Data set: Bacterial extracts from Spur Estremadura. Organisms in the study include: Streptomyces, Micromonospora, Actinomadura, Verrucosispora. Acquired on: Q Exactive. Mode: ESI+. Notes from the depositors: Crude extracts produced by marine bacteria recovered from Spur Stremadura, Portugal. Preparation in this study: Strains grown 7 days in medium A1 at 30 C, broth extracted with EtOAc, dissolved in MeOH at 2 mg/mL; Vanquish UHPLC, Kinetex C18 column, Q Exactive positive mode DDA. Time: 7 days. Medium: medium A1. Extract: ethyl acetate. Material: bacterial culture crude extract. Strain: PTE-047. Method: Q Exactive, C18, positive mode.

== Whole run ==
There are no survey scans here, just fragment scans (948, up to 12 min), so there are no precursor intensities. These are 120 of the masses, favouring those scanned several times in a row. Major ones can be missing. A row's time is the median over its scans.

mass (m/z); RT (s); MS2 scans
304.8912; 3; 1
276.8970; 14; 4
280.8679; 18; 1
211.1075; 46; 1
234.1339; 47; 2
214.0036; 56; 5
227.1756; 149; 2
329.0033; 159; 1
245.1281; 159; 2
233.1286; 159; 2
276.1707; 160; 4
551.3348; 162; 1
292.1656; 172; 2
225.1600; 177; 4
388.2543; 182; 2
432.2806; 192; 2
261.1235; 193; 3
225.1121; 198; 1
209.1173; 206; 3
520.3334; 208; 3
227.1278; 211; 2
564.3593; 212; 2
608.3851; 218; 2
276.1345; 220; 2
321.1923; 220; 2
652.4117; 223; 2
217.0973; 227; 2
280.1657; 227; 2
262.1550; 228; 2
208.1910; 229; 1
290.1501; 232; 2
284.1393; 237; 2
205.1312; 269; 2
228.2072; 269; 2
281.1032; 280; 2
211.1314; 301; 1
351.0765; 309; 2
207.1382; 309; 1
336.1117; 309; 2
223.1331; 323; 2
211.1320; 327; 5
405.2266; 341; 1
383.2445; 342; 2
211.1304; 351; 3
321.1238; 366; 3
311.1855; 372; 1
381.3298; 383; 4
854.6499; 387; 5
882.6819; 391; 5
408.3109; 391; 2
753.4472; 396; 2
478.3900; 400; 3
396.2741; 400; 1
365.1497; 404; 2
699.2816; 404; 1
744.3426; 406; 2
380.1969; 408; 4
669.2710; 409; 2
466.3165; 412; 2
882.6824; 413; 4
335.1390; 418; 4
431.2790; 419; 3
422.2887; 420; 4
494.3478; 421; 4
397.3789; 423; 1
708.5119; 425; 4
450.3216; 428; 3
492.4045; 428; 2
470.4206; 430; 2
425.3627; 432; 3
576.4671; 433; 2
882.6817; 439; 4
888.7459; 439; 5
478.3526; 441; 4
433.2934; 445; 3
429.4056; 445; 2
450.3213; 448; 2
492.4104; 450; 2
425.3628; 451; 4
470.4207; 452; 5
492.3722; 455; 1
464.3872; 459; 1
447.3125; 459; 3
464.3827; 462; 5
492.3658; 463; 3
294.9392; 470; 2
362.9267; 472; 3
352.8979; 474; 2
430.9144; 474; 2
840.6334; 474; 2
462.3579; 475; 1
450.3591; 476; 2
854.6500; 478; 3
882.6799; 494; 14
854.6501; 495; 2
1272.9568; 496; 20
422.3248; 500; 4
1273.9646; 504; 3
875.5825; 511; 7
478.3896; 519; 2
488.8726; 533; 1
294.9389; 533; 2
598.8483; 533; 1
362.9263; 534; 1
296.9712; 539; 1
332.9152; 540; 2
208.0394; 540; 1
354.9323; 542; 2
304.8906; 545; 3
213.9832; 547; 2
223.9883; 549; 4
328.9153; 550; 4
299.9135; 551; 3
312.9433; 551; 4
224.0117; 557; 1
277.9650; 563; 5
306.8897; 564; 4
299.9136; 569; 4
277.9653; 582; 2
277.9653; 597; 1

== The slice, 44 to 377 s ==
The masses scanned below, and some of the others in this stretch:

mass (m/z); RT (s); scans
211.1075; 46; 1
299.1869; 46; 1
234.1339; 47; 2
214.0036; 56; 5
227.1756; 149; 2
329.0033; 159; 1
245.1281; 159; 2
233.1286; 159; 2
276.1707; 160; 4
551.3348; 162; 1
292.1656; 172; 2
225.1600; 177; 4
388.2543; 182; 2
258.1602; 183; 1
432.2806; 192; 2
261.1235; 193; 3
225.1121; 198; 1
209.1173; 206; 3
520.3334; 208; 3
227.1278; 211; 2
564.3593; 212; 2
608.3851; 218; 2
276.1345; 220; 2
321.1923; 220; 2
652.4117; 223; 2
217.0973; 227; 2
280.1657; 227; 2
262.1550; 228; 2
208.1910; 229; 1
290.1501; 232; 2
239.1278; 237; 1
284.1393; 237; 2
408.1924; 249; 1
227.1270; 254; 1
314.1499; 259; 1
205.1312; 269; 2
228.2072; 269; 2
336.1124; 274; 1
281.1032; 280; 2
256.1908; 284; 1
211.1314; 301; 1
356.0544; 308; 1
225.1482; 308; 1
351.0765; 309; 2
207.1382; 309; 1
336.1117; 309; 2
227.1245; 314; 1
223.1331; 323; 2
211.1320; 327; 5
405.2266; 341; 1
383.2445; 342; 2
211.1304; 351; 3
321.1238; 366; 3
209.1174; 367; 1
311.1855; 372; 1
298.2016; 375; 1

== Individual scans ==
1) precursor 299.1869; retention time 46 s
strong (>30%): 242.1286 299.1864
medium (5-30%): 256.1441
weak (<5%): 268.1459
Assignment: Likely formula C17H22N4O ([M+H]+, ion C17H23N4O+).
Annotated peaks: 242.1286 = C14H16N3O+ | 256.1441 = C15H18N3O+ | 268.1459 = C16H18N3O+ | 299.1864 = precursor

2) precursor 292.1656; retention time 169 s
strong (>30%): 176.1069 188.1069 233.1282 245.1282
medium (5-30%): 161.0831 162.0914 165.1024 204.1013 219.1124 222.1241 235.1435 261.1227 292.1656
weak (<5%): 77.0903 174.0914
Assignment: Tentatively Eseridine, CNC(=O)Oc1ccc2c(c1)C1(C)CCN(C)OC1N2C (C15H21N3O3, [M+H]+).
Structure candidates, most likely first: 60% Eseridine, CNC(=O)Oc1ccc2c(c1)C1(C)CCN(C)OC1N2C as [M+H]+ | 14% CNC(=O)Oc1ccc2c(c1)C1(C)CC[N+](C)(O)C1N2C as [M]+ | 9% CNC(=O)Oc1ccc2c(c1)N(C)C1(C)ON(C)CCC21 as [M+H]+ | 17% other
Annotated peaks: 162.0914 = C10H12NO+ | 165.1024 = C9H13N2O+ | 174.0914 = C11H12NO+ | 176.1069 = C11H14NO+ | 188.1069 = C12H14NO+ | 204.1013 = C12H14NO2+ | 219.1124 = C12H15N2O2+ | 222.1241 = C11H16N3O2+ | 233.1282 = C13H17N2O2+ | 235.1435 = C13H19N2O2+ | 245.1282 = C14H17N2O2+ | 261.1227 = C14H17N2O3+ | 292.1656 = precursor

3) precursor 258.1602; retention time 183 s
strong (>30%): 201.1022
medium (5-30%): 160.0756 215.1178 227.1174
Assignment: Likely formula C15H19N3O ([M+H]+, ion C15H20N3O+).
Annotated peaks: 160.0756 = C10H10NO+ | 201.1022 = C12H13N2O+ | 215.1178 = C13H15N2O+ | 227.1174 = C14H15N2O+

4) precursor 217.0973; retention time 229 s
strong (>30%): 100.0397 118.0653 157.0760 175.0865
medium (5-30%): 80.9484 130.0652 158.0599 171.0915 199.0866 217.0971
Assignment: The ion is C12H13N2O2+.
Annotated peaks: 100.0397 = C4H6NO2+ | 118.0653 = C8H8N+ | 130.0652 = C9H8N+ | 157.0760 = C10H9N2+ | 158.0599 = C10H8NO+ | 171.0915 = C11H11N2+ | 175.0865 = C10H11N2O+ | 199.0866 = C12H11N2O+ | 217.0971 = precursor

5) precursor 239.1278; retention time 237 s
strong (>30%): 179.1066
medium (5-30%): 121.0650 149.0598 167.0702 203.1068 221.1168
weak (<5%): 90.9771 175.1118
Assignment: Likely formula C13H18O4 ([M+H]+, ion C13H19O4+).
Annotated peaks: 121.0650 = C8H9O+ | 149.0598 = C9H9O2+ | 167.0702 = C9H11O3+ | 175.1118 = C12H15O+ | 179.1066 = C11H15O2+ | 203.1068 = C13H15O2+ | 221.1168 = C13H17O3+

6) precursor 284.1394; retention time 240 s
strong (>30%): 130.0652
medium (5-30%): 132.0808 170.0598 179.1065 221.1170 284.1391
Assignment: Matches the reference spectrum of cyclo(L-Trp-L-Pro). Formula C16H17N3O2, ion [M+H]+, structure O=C1NC(Cc2c[nH]c3ccccc23)C(=O)N2CCCC12.
Annotated peaks: 130.0652 = C9H8N+ indolylmethyl (quinolinium) | 132.0808 = C9H10N+ from *Cc1c[nH]c2ccccc12 | 170.0598 = C11H8NO+ | 284.1391 = precursor

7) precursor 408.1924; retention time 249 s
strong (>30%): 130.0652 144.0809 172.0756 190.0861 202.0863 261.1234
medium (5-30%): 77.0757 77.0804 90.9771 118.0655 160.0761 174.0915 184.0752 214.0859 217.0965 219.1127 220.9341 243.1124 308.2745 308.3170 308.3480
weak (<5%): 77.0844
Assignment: Ion formula probably C23H26N3O4+.
Annotated peaks: 118.0655 = C8H8N+ | 130.0652 = C9H8N+ | 144.0809 = C10H10N+ | 160.0761 = C10H10NO+ | 172.0756 = C11H10NO+ | 174.0915 = C11H12NO+ | 184.0752 = C12H10NO+ | 190.0861 = C11H12NO2+ | 202.0863 = C12H12NO2+ | 214.0859 = C13H12NO2+ | 217.0965 = C12H13N2O2+ | 219.1127 = C12H15N2O2+ | 243.1124 = C14H15N2O2+ | 261.1234 = C14H17N2O3+

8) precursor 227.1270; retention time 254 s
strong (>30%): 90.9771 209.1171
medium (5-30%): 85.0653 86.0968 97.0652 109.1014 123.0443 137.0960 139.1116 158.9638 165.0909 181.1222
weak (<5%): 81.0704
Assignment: Ion formula probably C12H19O4+.
Annotated peaks: 81.0704 = C6H9+ | 85.0653 = C5H9O+ | 97.0652 = C6H9O+ | 109.1014 = C8H13+ | 123.0443 = C7H7O2+ | 137.0960 = C9H13O+ | 139.1116 = C9H15O+ | 165.0909 = C10H13O2+ | 181.1222 = C11H17O2+ | 209.1171 = C12H17O3+

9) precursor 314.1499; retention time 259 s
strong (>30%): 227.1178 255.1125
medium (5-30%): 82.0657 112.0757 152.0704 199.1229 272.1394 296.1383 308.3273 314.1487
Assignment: Likely formula C17H19N3O3 ([M+H]+, ion C17H20N3O3+).
Annotated peaks: 82.0657 = C5H8N+ | 112.0757 = C6H10NO+ | 152.0704 = C8H10NO2+ | 199.1229 = C13H15N2+ | 227.1178 = C14H15N2O+ | 255.1125 = C15H15N2O2+ | 272.1394 = C15H18N3O2+ | 296.1383 = C17H18N3O2+ | 314.1487 = precursor

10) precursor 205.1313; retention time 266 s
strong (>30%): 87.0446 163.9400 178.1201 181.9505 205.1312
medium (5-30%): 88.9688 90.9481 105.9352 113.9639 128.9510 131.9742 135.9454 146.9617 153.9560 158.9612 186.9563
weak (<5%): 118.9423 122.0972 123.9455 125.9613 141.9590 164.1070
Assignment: Likely inorganic or metal-containing ion. This scan alone may not settle the call.

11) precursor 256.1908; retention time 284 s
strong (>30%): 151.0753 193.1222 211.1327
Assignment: Likely formula C14H22O3 ([M+NH4]+, ion C14H26NO3+).
Annotated peaks: 193.1222 = C12H17O2+ | 211.1327 = C12H19O3+

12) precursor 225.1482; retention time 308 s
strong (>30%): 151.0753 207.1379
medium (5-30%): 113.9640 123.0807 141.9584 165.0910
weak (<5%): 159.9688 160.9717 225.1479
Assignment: Likely formula C13H20O3 ([M+H]+, ion C13H21O3+).
Annotated peaks: 123.0807 = C8H11O+ | 151.0753 = C9H11O2+ | 165.0910 = C10H13O2+ | 207.1379 = C13H19O2+ | 225.1479 = precursor

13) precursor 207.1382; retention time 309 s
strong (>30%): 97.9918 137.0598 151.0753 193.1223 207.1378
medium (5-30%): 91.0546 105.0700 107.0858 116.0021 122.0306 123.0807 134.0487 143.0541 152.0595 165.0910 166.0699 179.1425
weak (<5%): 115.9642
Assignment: Appears at about the same time as scan 12, and together they fit one molecule, C13H20O3, as [M+H]+ there and [M+H-H2O]+ here. The ion is then C13H19O2+.
Annotated peaks: 91.0546 = C7H7+ | 105.0700 = C8H9+ | 107.0858 = C8H11+ | 123.0807 = C8H11O+ | 137.0598 = C8H9O2+ | 151.0753 = C9H11O2+ | 165.0910 = C10H13O2+ | 179.1425 = C12H19O+ | 193.1223 = C12H17O2+ | 207.1378 = precursor

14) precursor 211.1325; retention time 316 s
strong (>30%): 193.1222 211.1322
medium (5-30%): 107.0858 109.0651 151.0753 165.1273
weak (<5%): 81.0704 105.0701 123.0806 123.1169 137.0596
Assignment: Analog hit: 3,4-Dimethyl-5-pentyl-2-furanpropanoic acid | CCCCCc1oc(CCC(=O)O)c(C)c1C | [M+H]+ | delta -28.0313 | -C2H4. Ion C12H19O3+, neutral C12H18O3. The scaffold is a hypothesis.
Annotated peaks: 81.0704 = C6H9+ | 105.0701 = C8H9+ | 107.0858 = C8H11+ | 109.0651 = C7H9O+ | 123.0806 = C8H11O+ | 123.1169 = C9H15+ | 137.0596 = C8H9O2+ | 151.0753 = C9H11O2+ | 165.1273 = C11H17O+ | 193.1222 = C12H17O2+ | 211.1322 = precursor

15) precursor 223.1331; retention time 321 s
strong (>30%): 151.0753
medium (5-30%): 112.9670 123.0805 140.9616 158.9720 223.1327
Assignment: The ion is C13H19O3+.
Structure candidates for C13H18O3 [M+H]+, most likely first: 14% 2-(hydroxymethyl)-2,7,8-trimethyl-3,4-dihydrochromen-6-ol, Cc1c(O)cc2c(c1C)OC(C)(CO)CC2 | 14% 2-(hydroxymethyl)-2,5,8-trimethyl-3,4-dihydrochromen-6-ol, Cc1cc(O)c(C)c2c1OC(C)(CO)CC2 | 4% 2-(hydroxymethyl)-2,5,7-trimethyl-3,4-dihydrochromen-6-ol, Cc1cc2c(c(C)c1O)CCC(C)(CO)O2 | 68% other
Annotated peaks: 123.0805 = C8H11O+ | 151.0753 = C9H11O2+ | 223.1327 = precursor

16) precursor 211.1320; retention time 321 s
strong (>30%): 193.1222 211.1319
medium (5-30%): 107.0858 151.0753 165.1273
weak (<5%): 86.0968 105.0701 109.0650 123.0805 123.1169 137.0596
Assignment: Best formula C12H18O3 as [M+H]+; not identified further.
Annotated peaks: 105.0701 = C8H9+ | 107.0858 = C8H11+ | 109.0650 = C7H9O+ | 123.0805 = C8H11O+ | 123.1169 = C9H15+ | 137.0596 = C8H9O2+ | 151.0753 = C9H11O2+ | 165.1273 = C11H17O+ | 193.1222 = C12H17O2+ | 211.1319 = precursor

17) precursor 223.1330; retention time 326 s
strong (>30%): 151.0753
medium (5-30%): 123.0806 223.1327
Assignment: The ion is C13H19O3+.
Annotated peaks: 123.0806 = C8H11O+ | 151.0753 = C9H11O2+ | 223.1327 = precursor

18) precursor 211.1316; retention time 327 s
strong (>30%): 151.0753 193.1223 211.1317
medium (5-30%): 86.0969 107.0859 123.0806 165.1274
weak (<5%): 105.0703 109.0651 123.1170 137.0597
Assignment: Formula only (level 4): C12H18O3, [M+H]+.
Annotated peaks: 105.0703 = C8H9+ | 107.0859 = C8H11+ | 109.0651 = C7H9O+ | 123.0806 = C8H11O+ | 123.1170 = C9H15+ | 137.0597 = C8H9O2+ | 151.0753 = C9H11O2+ | 165.1274 = C11H17O+ | 193.1223 = C12H17O2+ | 211.1317 = precursor

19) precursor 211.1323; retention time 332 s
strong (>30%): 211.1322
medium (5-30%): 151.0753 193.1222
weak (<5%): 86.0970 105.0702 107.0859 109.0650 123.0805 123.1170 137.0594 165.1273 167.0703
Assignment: Ion C12H19O3+; neutral C12H18O3, RDBE 4; structure open.
Annotated peaks: 105.0702 = C8H9+ | 107.0859 = C8H11+ | 109.0650 = C7H9O+ | 123.0805 = C8H11O+ | 123.1170 = C9H15+ | 137.0594 = C8H9O2+ | 151.0753 = C9H11O2+ | 165.1273 = C11H17O+ | 167.0703 = C9H11O3+ | 193.1222 = C12H17O2+ | 211.1322 = precursor

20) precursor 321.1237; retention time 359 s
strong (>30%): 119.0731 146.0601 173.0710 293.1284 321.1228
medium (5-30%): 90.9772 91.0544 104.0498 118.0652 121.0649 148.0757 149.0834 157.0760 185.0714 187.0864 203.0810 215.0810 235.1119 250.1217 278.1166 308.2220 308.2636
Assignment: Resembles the [M+H]+ spectrum of Piperafizine B (O=c1[nH]c(=Cc2ccccc2)c(=O)[nH]c1=Cc1ccccc1, m/z 291.1128); the precursor differs by +CH2O. Ion C19H17N2O3+, neutral C19H16N2O3. The formula is firmer than the structure.
Annotated peaks: 91.0544 = C7H7+ | 104.0498 = C7H6N+ | 118.0652 = C8H8N+ | 119.0731 = C8H9N+• | 121.0649 = C8H9O+ | 146.0601 = C9H8NO+ | 148.0757 = C9H10NO+ | 149.0834 = C9H11NO+• | 157.0760 = C10H9N2+ | 173.0710 = C10H9N2O+ | 185.0714 = C11H9N2O+ | 187.0864 = C11H11N2O+ | 203.0810 = C11H11N2O2+ | 215.0810 = C12H11N2O2+ | 235.1119 = C17H15O+ | 250.1217 = C17H16NO+ | 278.1166 = C18H16NO2+ | 293.1284 = C18H17N2O2+ | 321.1228 = precursor

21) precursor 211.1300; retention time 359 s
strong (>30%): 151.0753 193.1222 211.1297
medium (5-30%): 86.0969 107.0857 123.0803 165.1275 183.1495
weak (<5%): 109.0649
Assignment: No annotation.

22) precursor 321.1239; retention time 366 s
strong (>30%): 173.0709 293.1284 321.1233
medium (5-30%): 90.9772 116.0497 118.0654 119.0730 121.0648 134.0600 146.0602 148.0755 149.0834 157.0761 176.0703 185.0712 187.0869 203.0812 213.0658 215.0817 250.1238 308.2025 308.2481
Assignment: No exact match. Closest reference: Piperafizine B, O=c1[nH]c(=Cc2ccccc2)c(=O)[nH]c1=Cc1ccccc1 ([M+H]+ 291.1128), shifted by +30.0106 (+CH2O). Ion C19H17N2O3+, neutral C19H16N2O3. Treat the relationship as a lead only.
Annotated peaks: 116.0497 = C8H6N+ | 118.0654 = C8H8N+ | 119.0730 = C8H9N+• | 121.0648 = C8H9O+ | 134.0600 = C8H8NO+ | 146.0602 = C9H8NO+ | 148.0755 = C9H10NO+ | 149.0834 = C9H11NO+• | 157.0761 = C10H9N2+ | 173.0709 = C10H9N2O+ | 176.0703 = C10H10NO2+ | 185.0712 = C11H9N2O+ | 187.0869 = C11H11N2O+ | 203.0812 = C11H11N2O2+ | 213.0658 = C12H9N2O2+ | 215.0817 = C12H11N2O2+ | 250.1238 = C17H16NO+ | 293.1284 = C18H17N2O2+ | 321.1233 = precursor

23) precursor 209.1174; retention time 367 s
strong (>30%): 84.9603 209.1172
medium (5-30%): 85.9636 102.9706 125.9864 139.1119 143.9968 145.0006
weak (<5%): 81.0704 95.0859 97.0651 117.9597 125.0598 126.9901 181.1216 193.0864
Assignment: Ion formula probably C12H17O3+. Possibly formed in the source.

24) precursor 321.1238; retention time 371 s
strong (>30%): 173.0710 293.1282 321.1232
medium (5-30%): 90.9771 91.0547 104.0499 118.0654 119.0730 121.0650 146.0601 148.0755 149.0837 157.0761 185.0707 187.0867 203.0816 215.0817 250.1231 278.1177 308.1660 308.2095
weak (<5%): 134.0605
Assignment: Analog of Piperafizine B (O=c1[nH]c(=Cc2ccccc2)c(=O)[nH]c1=Cc1ccccc1); mass difference +30.0106, +CH2O. Formula C19H16N2O3, [M+H]+. Treat the relationship as a lead only.
Annotated peaks: 91.0547 = C7H7+ | 104.0499 = C7H6N+ | 118.0654 = C8H8N+ | 119.0730 = C8H9N+• | 121.0650 = C8H9O+ | 134.0605 = C8H8NO+ | 146.0601 = C9H8NO+ | 148.0755 = C9H10NO+ | 149.0837 = C9H11NO+• | 157.0761 = C10H9N2+ | 173.0710 = C10H9N2O+ | 185.0707 = C11H9N2O+ | 187.0867 = C11H11N2O+ | 203.0816 = C11H11N2O2+ | 215.0817 = C12H11N2O2+ | 250.1231 = C17H16NO+ | 278.1177 = C18H16NO2+ | 293.1282 = C18H17N2O2+ | 321.1232 = precursor

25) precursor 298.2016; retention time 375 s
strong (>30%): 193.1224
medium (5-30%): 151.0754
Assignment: The ion is C16H28NO4+.
Annotated peaks: 151.0754 = C9H11O2+ | 193.1224 = C12H17O2+

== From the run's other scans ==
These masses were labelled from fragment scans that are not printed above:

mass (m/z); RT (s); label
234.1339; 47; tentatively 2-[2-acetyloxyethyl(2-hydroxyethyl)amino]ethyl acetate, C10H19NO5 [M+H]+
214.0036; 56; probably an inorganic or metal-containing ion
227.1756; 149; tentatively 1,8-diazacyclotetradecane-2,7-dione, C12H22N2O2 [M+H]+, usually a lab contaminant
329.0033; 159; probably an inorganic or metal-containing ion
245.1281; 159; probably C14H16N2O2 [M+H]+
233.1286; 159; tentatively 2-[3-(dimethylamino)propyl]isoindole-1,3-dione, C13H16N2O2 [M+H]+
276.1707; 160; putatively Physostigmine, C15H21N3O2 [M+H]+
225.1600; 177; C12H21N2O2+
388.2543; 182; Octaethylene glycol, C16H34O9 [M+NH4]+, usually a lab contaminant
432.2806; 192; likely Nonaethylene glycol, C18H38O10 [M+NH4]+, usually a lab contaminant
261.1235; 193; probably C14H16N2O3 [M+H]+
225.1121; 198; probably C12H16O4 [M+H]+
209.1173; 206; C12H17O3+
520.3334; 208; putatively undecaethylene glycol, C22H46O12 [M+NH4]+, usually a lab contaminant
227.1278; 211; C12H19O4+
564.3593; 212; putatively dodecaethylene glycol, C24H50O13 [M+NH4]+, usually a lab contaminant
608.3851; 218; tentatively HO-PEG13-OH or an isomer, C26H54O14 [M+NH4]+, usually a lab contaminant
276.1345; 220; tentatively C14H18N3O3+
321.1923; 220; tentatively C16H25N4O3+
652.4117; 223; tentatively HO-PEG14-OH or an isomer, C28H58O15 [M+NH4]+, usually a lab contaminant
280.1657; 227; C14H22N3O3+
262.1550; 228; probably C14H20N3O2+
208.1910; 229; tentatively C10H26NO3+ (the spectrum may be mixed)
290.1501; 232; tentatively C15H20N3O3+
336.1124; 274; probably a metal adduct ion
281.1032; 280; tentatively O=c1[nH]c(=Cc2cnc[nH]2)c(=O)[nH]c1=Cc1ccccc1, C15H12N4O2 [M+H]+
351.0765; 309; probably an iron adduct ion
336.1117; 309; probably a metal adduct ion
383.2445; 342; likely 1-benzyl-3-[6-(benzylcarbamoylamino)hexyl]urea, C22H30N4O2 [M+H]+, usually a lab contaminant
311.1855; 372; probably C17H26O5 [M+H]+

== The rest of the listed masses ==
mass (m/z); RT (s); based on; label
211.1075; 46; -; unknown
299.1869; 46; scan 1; probably C17H22N4O [M+H]+
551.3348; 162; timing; probably [2M+H]+ of the molecule that gives 276.1707 (putatively Physostigmine)
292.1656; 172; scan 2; tentatively Eseridine, C15H21N3O3 [M+H]+
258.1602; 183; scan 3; probably C15H19N3O [M+H]+
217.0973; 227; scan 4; C12H13N2O2+
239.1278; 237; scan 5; probably C13H18O4 [M+H]+
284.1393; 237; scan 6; putatively cyclo(L-Trp-L-Pro), C16H17N3O2 [M+H]+
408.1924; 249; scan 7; tentatively C23H26N3O4+
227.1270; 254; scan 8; tentatively C12H19O4+
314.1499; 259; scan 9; probably C17H19N3O3 [M+H]+
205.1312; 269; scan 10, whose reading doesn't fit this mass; unknown
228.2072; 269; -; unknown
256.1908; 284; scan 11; probably C14H22O3 [M+NH4]+
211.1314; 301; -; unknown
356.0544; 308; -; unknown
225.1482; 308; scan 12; probably C13H20O3 [M+H]+
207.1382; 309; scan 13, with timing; probably [M+H-H2O]+ of the molecule that gives 225.1482 (C13H20O3)
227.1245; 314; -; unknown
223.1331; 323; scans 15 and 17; C13H19O3+
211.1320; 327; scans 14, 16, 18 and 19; probably C12H18O3 [M+H]+
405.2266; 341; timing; probably [M+Na]+ of the molecule that gives 383.2445 (C22H30N4O2), usually a lab contaminant
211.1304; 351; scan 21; unknown
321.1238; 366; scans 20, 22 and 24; probably C19H16N2O3 [M+H]+
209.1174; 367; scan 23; tentatively C12H17O3+
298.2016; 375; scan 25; C16H28NO4+

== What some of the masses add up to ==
- At 160 s, 2 masses probably come from one molecule, putatively Physostigmine (C15H21N3O2): 276.1707 [M+H]+ and 551.3348 [2M+H]+.
- At 308 s, 2 masses probably come from one molecule, C13H20O3: 225.1482 [M+H]+ and 207.1382 [M+H-H2O]+.
- At 342 s, 2 masses probably come from one molecule, likely 1-benzyl-3-[6-(benzylcarbamoylamino)hexyl]urea (C22H30N4O2), usually a lab contaminant: 383.2445 [M+H]+ and 405.2266 [M+Na]+.